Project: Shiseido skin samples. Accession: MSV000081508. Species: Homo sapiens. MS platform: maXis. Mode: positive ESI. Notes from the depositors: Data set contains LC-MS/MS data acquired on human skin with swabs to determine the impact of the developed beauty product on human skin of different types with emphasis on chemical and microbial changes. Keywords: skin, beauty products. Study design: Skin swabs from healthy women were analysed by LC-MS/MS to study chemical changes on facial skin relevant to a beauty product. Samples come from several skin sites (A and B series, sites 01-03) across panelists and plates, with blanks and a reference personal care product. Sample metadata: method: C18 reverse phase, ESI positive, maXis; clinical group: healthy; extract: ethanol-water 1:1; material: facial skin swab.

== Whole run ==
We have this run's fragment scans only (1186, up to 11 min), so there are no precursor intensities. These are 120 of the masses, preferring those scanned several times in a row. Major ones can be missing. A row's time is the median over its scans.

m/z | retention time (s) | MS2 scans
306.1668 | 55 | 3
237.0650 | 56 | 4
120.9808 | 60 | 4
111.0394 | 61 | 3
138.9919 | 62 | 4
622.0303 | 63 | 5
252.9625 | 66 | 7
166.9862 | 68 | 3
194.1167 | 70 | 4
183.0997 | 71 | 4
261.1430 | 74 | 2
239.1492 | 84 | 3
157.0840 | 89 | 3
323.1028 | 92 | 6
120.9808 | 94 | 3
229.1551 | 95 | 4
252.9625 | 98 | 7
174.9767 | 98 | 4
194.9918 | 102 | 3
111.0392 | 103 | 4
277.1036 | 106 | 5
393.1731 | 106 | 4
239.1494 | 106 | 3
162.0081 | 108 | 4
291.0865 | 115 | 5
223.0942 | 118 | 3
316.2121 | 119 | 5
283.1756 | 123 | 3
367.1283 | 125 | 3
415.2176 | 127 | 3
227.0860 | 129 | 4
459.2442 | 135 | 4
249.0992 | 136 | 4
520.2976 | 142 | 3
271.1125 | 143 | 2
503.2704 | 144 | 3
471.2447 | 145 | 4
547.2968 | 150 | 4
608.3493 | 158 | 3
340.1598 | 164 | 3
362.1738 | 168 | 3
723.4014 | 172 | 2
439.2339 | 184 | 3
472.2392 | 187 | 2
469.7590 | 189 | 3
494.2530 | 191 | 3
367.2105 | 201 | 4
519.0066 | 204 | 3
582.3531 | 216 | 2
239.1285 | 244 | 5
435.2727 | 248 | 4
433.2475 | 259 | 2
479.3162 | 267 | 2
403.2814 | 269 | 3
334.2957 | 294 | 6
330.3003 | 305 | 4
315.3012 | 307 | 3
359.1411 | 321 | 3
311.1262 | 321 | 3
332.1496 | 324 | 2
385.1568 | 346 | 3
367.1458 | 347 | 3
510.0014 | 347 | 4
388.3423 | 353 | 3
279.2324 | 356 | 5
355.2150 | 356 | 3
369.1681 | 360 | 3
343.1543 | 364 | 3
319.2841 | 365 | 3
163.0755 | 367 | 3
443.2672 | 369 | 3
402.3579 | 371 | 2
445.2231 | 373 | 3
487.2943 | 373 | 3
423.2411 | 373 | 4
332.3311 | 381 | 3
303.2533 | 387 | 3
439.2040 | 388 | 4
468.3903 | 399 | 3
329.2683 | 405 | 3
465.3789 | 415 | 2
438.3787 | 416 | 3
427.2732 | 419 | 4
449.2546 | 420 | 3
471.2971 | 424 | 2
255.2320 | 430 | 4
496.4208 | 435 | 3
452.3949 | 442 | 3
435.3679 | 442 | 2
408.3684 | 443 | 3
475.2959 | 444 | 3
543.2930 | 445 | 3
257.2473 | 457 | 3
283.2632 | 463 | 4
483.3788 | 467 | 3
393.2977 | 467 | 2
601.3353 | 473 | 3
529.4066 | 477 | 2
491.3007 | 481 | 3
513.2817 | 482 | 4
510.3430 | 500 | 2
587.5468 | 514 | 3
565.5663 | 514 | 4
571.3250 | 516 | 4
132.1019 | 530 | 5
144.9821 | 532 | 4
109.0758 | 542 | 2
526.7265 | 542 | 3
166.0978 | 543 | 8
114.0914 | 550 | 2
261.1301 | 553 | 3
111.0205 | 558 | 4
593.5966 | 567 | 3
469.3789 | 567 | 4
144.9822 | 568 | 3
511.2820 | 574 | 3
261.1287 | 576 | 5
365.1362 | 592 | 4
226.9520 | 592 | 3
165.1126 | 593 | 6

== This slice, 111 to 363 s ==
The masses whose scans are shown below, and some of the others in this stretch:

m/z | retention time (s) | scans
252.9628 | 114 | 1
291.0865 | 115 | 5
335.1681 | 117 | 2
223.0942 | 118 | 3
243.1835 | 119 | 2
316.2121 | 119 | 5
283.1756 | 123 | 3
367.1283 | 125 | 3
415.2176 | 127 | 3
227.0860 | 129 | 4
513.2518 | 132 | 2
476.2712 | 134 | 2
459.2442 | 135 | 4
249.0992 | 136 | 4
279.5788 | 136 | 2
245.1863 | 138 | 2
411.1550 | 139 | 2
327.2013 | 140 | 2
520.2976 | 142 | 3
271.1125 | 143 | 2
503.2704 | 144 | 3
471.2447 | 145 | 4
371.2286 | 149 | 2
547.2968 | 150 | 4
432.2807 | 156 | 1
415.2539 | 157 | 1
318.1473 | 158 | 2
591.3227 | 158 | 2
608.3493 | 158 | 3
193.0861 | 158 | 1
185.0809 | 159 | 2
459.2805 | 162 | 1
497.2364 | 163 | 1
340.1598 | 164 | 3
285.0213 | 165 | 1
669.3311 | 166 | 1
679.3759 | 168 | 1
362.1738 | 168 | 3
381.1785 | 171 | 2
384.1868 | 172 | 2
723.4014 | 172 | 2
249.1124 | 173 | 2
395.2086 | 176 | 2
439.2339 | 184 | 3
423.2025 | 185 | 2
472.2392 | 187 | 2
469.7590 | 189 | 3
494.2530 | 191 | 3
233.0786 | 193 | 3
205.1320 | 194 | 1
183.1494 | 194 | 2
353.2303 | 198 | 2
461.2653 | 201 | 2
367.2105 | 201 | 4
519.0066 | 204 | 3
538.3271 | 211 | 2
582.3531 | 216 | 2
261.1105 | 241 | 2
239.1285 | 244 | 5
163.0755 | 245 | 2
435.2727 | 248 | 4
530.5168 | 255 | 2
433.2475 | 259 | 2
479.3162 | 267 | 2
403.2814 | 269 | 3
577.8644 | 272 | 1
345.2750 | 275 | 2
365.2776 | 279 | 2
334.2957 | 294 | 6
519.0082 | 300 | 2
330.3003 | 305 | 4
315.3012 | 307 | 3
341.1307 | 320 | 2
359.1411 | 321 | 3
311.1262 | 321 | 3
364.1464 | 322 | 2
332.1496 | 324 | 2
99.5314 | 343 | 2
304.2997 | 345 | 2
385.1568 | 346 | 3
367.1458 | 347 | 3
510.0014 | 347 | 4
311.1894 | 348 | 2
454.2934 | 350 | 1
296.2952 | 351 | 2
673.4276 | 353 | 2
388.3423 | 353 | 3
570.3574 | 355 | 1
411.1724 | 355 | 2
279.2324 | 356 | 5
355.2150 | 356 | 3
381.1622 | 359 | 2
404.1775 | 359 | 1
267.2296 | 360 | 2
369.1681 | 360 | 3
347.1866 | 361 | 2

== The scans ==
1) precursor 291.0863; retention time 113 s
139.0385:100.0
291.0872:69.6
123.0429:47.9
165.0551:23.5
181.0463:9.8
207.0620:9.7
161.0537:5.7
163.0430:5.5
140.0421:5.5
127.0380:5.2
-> [M+H]+ of C15H14O6, probably epicatechin, Oc1cc(O)c2c(c1)OC(c1ccc(O)c(O)c1)C(O)C2.
Peaks: 123.0429: C7H7O2+ | 127.0380: C6H7O3+ | 139.0385: C7H7O3+ | 165.0551: C9H9O3+ | 291.0872: C15H15O6+ precursor
Structure candidates for C15H14O6 [M+H]+, most likely first: epicatechin, Oc1cc(O)c2c(c1)OC(c1ccc(O)c(O)c1)C(O)C2 (0.80) | other (0.20)

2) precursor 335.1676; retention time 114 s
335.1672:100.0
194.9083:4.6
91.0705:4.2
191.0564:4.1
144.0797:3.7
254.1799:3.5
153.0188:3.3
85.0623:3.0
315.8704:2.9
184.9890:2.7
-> Composition C13H28NaO8+; not identified further. This ion alone may not settle the call.

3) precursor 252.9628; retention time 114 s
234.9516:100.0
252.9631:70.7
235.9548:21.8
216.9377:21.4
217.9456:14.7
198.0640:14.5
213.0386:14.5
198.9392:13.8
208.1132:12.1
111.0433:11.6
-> Likely inorganic or metal-containing ion. A better scan would help confirm this.

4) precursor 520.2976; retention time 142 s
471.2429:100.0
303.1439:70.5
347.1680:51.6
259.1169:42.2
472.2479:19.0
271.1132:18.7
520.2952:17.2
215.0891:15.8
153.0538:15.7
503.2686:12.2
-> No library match. No confident formula. Precursor loses NH3 to 503.2686.

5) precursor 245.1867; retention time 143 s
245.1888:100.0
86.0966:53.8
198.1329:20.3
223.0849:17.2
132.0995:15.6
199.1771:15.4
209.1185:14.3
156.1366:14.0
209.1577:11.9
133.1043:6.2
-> Ion C12H25N2O3+, likely [M+H]+ of C12H24N2O3; structure open.

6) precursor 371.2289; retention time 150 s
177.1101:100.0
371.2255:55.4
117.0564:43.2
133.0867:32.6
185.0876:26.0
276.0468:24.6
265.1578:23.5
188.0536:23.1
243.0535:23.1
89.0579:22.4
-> Ion formula probably C16H35O9+. A better scan would help confirm this. Much of the strong signal is not assigned to this ion.

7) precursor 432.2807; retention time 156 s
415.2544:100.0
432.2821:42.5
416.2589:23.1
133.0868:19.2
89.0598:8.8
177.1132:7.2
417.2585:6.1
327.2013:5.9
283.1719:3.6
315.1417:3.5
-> [M+NH4]+ of C18H38O10, probably Nonaethylene glycol, OCCOCCOCCOCCOCCOCCOCCOCCOCCO.
Peaks: 89.0598: C4H9O2+ | 133.0868: C6H13O3+ | 177.1132: C8H17O4+ | 327.2013: C14H31O8+ | 415.2544: C18H39O10+ loss of NH3 | 432.2821: C18H42NO10+ precursor
Structure candidates for C18H38O10 [M+NH4]+, most likely first: Nonaethylene glycol, OCCOCCOCCOCCOCCOCCOCCOCCOCCO (0.84) | other (0.16)

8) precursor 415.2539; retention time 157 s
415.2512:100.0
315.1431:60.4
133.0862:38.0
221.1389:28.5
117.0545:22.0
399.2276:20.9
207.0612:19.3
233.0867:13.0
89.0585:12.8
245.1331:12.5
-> Comes out with scan 7, and the two masses fit one molecule, C18H38O10, as [M+NH4]+ there and [M+H]+ here. That would make the ion C18H39O10+.

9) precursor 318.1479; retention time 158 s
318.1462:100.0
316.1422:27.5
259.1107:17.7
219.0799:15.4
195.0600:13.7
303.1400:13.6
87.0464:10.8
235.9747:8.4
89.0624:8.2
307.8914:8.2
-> Ion formula probably C13H24N3O4S+. The call may need more than this one scan.

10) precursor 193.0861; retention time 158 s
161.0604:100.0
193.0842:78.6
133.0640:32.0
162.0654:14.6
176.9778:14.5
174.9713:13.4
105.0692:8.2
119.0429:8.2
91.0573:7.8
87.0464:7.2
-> Ion C11H13O3+, likely [M+H]+ of C11H12O3; structure open. Likely class: Cinnamic acids and derivatives. A better scan would help confirm this.
Peaks: 105.0692: C8H9+ loss of C3H4O3 | 133.0640: C9H9O+ loss of C2H4O2 | 161.0604: C10H9O2+ loss of CH4O | 193.0842: C11H13O3+ precursor
Structure candidates for C11H12O3 [M+H]+, most likely first: methyl 4-methoxycinnamate, COC(=O)C=Cc1ccc(OC)cc1 (0.32) | other (0.68)

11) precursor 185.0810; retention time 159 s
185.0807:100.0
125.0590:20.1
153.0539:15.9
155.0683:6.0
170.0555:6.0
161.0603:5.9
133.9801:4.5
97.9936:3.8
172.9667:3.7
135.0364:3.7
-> Ion C9H13O4+, likely [M+H]+ of C9H12O4; structure open.

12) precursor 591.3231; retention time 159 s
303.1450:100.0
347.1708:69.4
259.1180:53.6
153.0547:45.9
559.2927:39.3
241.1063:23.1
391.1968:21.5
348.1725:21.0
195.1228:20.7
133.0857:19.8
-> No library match. No confident formula. Precursor loses CH4O to 559.2927.

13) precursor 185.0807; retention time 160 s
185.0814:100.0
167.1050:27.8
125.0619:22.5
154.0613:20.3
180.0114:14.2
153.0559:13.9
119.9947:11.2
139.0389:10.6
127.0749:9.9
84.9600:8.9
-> Composition C9H13O4+; not identified further.

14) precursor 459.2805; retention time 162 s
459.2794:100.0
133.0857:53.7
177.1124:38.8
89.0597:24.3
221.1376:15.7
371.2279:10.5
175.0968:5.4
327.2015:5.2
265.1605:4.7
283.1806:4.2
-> Level 3: C20H42O11 | [M+H]+ | decaethylene glycol or isomer | OCCOCCOCCOCCOCCOCCOCCOCCOCCOCCO.
Peaks: 89.0597: C4H9O2+ | 133.0857: C6H13O3+ | 175.0968: C8H15O4+ | 177.1124: C8H17O4+ | 221.1376: C10H21O5+ | 327.2015: C14H31O8+ | 371.2279: C16H35O9+ loss of C4H8O2 | 459.2794: C20H43O11+ precursor

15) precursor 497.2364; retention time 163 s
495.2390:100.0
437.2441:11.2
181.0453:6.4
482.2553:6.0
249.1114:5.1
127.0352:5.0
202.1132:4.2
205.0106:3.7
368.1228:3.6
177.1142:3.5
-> Appears at about the same time as scan 14, and together they fit one molecule, C20H42O11, as [M+H]+ there and [M+K]+ here. That would make the ion C20H42KO11+.

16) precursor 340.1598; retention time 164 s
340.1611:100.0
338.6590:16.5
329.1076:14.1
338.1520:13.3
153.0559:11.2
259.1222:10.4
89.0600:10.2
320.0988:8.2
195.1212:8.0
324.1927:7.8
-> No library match. No confident formula. Low-mass fragments fit 89.0600 C4H9O2+.

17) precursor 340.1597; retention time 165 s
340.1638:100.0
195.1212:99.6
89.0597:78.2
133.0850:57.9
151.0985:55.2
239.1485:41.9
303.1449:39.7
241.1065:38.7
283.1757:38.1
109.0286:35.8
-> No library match. Ranked ion formulas (unconfirmed): C17H26NO4S+, score 0.10. Low-mass fragments fit 89.0597 C4H9O2+.

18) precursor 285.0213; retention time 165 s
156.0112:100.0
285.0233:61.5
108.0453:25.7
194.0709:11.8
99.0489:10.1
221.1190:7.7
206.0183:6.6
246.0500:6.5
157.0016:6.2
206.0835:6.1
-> [M+H]+ of C10H9ClN4O2S; probably Sulfachloropyridazine, Nc1ccc(S(=O)(=O)Nc2ccc(Cl)nn2)cc1 or a near isomer.
Peaks: 108.0453: C6H6NO+ | 156.0112: C6H6NO2S+ | 285.0233: C10H10ClN4O2S+ precursor

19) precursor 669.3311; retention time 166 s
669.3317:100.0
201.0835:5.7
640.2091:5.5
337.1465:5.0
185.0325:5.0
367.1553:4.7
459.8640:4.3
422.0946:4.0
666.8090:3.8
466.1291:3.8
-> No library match. No confident formula.

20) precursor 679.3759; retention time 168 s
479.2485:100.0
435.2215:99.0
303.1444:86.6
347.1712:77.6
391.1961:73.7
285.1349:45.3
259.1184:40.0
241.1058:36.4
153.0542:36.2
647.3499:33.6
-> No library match. No confident formula. Precursor loses CH4O to 647.3499.

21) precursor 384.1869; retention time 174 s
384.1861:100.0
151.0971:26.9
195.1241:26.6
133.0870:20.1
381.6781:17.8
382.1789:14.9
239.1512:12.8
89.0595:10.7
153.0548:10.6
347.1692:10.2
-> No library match. No confident formula. Low-mass fragments fit 89.0595 C4H9O2+.

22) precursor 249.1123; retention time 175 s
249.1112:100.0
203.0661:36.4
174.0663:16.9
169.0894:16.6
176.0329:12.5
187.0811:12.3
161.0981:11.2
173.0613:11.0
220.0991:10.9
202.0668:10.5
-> Composition C14H17O4+; not identified further. A better scan would help confirm this.

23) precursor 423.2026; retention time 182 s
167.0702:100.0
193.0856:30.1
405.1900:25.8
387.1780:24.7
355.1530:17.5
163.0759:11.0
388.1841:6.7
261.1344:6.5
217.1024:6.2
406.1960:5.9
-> [M+H]+ of C22H30O8; best candidate, uncertain: 5,5'-Dimethoxysecoisolariciresinol, COc1cc(CC(CO)C(CO)Cc2cc(OC)c(O)c(OC)c2)cc(OC)c1O.
Peaks: 163.0759: C10H11O2+ | 167.0702: C9H11O3+ | 193.0856: C11H13O3+ | 217.1024: C17H13+ | 261.1344: C12H21O6+ | 355.1530: C21H23O5+ | 387.1780: C22H27O6+ loss of 2 H2O | 405.1900: C22H29O7+ loss of H2O
Structure candidates for C22H30O8 [M+H]+, most likely first: 5,5'-Dimethoxysecoisolariciresinol, COc1cc(CC(CO)C(CO)Cc2cc(OC)c(O)c(OC)c2)cc(OC)c1O (0.56) | other (0.44)

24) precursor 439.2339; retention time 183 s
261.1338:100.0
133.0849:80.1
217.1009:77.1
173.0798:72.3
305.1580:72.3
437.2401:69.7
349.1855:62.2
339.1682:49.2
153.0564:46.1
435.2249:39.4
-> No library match. Ranked ion formulas (unconfirmed): C24H31N4O4+, score 0.09.

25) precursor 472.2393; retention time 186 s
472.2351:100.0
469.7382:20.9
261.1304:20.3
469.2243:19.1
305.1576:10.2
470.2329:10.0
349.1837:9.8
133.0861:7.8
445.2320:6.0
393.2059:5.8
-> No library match. No confident formula. Precursor loses HCN to 445.2320.

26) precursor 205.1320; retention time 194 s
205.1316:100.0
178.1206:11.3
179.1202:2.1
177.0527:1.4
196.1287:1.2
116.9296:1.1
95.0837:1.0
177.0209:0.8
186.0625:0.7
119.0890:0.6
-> Composition C10H18N2NaO+; not identified further.
Peaks: 178.1206: C9H17NNaO+ loss of HCN | 205.1316: C10H18N2NaO+ precursor

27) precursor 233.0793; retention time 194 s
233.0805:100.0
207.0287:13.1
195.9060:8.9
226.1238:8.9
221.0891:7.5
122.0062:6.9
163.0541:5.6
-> Composition C11H14NaO4+; not identified further. This ion alone may not settle the call.

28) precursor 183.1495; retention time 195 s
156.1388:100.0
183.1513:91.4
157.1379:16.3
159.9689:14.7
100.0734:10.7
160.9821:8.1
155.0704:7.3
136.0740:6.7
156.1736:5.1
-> Ion C10H19N2O+, likely [M+H]+ of C10H18N2O; structure open. A better scan would help confirm this.
Peaks: 156.1388: C9H18NO+ loss of HCN | 183.1513: C10H19N2O+ precursor

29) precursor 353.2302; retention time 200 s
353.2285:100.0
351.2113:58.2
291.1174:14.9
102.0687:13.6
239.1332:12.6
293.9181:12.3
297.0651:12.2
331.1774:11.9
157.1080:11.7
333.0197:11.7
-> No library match. No confident formula.

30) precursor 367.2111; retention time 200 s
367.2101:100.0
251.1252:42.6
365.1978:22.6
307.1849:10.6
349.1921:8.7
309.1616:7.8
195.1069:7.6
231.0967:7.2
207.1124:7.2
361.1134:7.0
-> Ion formula probably C18H32NaO6+. This ion alone may not settle the call.

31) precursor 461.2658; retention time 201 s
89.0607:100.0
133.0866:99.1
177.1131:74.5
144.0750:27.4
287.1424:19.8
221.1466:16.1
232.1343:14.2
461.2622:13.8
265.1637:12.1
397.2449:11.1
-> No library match. No confident formula. Low-mass fragments fit 144.0750 C5H10N3O2+, 89.0607 C4H9O2+.

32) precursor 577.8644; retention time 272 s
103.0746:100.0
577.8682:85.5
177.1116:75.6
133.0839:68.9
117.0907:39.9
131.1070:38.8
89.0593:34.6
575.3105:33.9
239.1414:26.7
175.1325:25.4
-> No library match. No confident formula. Low-mass fragments fit 89.0593 C4H9O2+.

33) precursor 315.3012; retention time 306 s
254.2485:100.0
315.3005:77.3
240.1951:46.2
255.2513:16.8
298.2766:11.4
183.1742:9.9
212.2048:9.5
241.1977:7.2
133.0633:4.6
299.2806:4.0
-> Ion C18H39N2O2+, likely [M+H]+ of C18H38N2O2; structure open.
Peaks: 183.1742: C12H23O+ | 254.2485: C16H32NO+ loss of C2H7NO | 298.2766: C18H36NO2+ loss of NH3 | 315.3005: C18H39N2O2+ precursor

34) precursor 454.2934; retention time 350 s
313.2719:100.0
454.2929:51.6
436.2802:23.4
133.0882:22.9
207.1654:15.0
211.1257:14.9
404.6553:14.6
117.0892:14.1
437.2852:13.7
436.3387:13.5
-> Level 3: LPE 16:0 | C21H44NO7P | [M+H]+. The spectrum gives chain length, not branching or attachment site.
Peaks: 117.0892: C6H13O2+ | 313.2719: C19H37O3+ | 436.2802: C21H43NO6P+ loss of H2O | 454.2929: C21H45NO7P+ precursor

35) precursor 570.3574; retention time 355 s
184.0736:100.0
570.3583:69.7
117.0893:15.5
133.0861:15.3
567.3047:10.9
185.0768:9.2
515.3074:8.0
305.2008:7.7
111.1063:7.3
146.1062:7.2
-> Tentatively the lipid LPC 22:5 (C30H52NO7P, [M+H]+).
Peaks: 117.0893: C6H13O2+ | 184.0736: C5H15NO4P+ | 570.3583: C30H53NO7P+ precursor

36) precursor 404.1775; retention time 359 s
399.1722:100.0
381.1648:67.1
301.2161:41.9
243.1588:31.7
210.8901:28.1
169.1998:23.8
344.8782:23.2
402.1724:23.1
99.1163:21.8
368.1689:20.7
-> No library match. No confident formula. Low-mass fragments fit 99.1163 C7H15+.

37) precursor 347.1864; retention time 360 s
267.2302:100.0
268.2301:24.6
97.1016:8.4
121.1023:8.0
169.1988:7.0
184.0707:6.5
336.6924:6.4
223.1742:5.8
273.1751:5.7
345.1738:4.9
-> Ion formula probably C18H28NaO5+. This ion alone may not settle the call. Much of the strong signal is not assigned to this ion.

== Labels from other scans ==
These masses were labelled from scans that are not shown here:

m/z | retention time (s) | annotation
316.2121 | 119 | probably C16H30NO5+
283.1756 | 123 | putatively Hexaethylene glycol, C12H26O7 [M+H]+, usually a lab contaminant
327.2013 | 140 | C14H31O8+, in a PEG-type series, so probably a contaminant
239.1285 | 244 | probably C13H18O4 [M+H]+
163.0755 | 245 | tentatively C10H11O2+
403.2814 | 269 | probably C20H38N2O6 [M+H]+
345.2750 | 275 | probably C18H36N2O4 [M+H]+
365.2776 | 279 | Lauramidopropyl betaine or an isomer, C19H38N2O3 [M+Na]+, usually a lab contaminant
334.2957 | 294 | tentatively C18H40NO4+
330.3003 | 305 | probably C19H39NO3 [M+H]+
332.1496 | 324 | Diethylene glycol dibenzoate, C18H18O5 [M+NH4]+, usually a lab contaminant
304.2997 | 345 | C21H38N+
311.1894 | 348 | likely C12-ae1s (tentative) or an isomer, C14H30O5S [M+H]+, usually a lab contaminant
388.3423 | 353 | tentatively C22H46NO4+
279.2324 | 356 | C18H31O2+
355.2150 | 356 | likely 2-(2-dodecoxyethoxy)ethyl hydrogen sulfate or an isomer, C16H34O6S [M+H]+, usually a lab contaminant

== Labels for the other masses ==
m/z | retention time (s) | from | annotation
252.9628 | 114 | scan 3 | probably an inorganic or metal-containing ion
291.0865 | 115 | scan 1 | likely epicatechin, C15H14O6 [M+H]+
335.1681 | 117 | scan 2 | probably C13H28NaO8+
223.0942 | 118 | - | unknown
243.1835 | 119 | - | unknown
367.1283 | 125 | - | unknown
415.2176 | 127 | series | likely an ethoxylated polymer, one of a series with steps of C2H4O
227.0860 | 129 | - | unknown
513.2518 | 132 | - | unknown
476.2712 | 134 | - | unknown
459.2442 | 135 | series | likely an ethoxylated polymer, one of a series with steps of C2H4O
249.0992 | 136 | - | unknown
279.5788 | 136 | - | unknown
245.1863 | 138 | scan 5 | probably C12H24N2O3 [M+H]+
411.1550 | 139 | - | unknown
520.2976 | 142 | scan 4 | unknown
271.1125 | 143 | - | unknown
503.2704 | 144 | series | likely an ethoxylated polymer, one of a series with steps of C2H4O
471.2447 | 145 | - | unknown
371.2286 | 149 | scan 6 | tentatively C16H35O9+ (the spectrum may be mixed), in a PEG-type series, so probably a contaminant
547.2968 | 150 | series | likely an ethoxylated polymer, one of a series with steps of C2H4O
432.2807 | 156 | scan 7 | likely Nonaethylene glycol, C18H38O10 [M+NH4]+, usually a lab contaminant
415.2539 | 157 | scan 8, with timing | probably [M+H]+ of the molecule that gives 432.2807 (likely Nonaethylene glycol), usually a lab contaminant
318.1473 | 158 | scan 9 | tentatively C13H24N3O4S+
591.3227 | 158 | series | likely an ethoxylated polymer, one of a series with steps of C2H4O
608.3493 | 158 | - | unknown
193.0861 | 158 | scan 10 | probably C11H12O3 [M+H]+
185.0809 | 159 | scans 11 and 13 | probably C9H12O4 [M+H]+
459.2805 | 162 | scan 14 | tentatively decaethylene glycol or an isomer, C20H42O11 [M+H]+, usually a lab contaminant
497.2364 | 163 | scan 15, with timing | probably [M+K]+ of the molecule that gives 459.2805 (tentatively decaethylene glycol or an isomer), usually a lab contaminant
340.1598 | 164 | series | likely an ethoxylated polymer, one of a series with steps of C2H4O
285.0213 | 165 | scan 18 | likely Sulfachloropyridazine or an isomer, C10H9ClN4O2S [M+H]+, often an added standard
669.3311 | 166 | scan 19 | unknown
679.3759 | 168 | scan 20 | unknown
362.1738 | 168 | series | likely an ethoxylated polymer, one of a series with steps of C2H4O
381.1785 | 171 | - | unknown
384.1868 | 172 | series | likely an ethoxylated polymer, one of a series with steps of C2H4O
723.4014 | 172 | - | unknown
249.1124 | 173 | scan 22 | probably C14H17O4+
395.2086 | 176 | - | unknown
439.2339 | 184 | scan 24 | unknown
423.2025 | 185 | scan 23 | tentatively 5,5'-Dimethoxysecoisolariciresinol, C22H30O8 [M+H]+
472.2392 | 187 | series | likely an ethoxylated polymer, one of a series with steps of C2H4O
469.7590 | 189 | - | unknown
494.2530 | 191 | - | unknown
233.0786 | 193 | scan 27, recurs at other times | probably C11H14NaO4+ (perhaps background, or a peak's tail)
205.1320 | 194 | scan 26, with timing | probably [M+Na]+ of the molecule that gives 183.1494 (C10H18N2O)
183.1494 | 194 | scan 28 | probably C10H18N2O [M+H]+
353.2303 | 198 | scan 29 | unknown
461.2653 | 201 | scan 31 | unknown
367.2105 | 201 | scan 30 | tentatively C18H32NaO6+
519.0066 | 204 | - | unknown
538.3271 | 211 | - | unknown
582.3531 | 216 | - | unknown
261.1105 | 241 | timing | probably [M+Na]+ of the molecule that gives 239.1285 (C13H18O4)
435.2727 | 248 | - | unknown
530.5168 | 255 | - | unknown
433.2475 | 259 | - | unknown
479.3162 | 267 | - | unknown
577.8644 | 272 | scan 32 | unknown
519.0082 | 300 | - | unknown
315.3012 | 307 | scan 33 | probably C18H38N2O2 [M+H]+
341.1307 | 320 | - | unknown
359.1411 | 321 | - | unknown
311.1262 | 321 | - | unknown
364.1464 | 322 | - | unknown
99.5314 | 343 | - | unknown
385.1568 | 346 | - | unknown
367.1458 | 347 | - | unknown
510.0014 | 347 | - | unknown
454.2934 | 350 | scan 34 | LPE 16:0, C21H44NO7P [M+H]+
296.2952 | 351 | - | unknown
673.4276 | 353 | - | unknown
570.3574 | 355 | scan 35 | tentatively LPC 22:5, C30H52NO7P [M+H]+
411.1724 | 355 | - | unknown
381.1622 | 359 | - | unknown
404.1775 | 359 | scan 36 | unknown
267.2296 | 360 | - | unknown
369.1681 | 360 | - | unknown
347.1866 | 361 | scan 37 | tentatively C18H28NaO5+ (the spectrum may be mixed)

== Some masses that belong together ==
- At 156 s, 2 masses probably come from one molecule, likely Nonaethylene glycol (C18H38O10), usually a lab contaminant: 432.2807 [M+NH4]+ and 415.2539 [M+H]+.
- At 162 s, 2 masses probably come from one molecule, tentatively decaethylene glycol or an isomer (C20H42O11), usually a lab contaminant: 459.2805 [M+H]+ and 497.2364 [M+K]+.
- At 194 s, 2 masses probably come from one molecule, C10H18N2O: 183.1494 [M+H]+ and 205.1320 [M+Na]+.
- At 244 s, 2 masses probably come from one molecule, C13H18O4: 239.1285 [M+H]+ and 261.1105 [M+Na]+.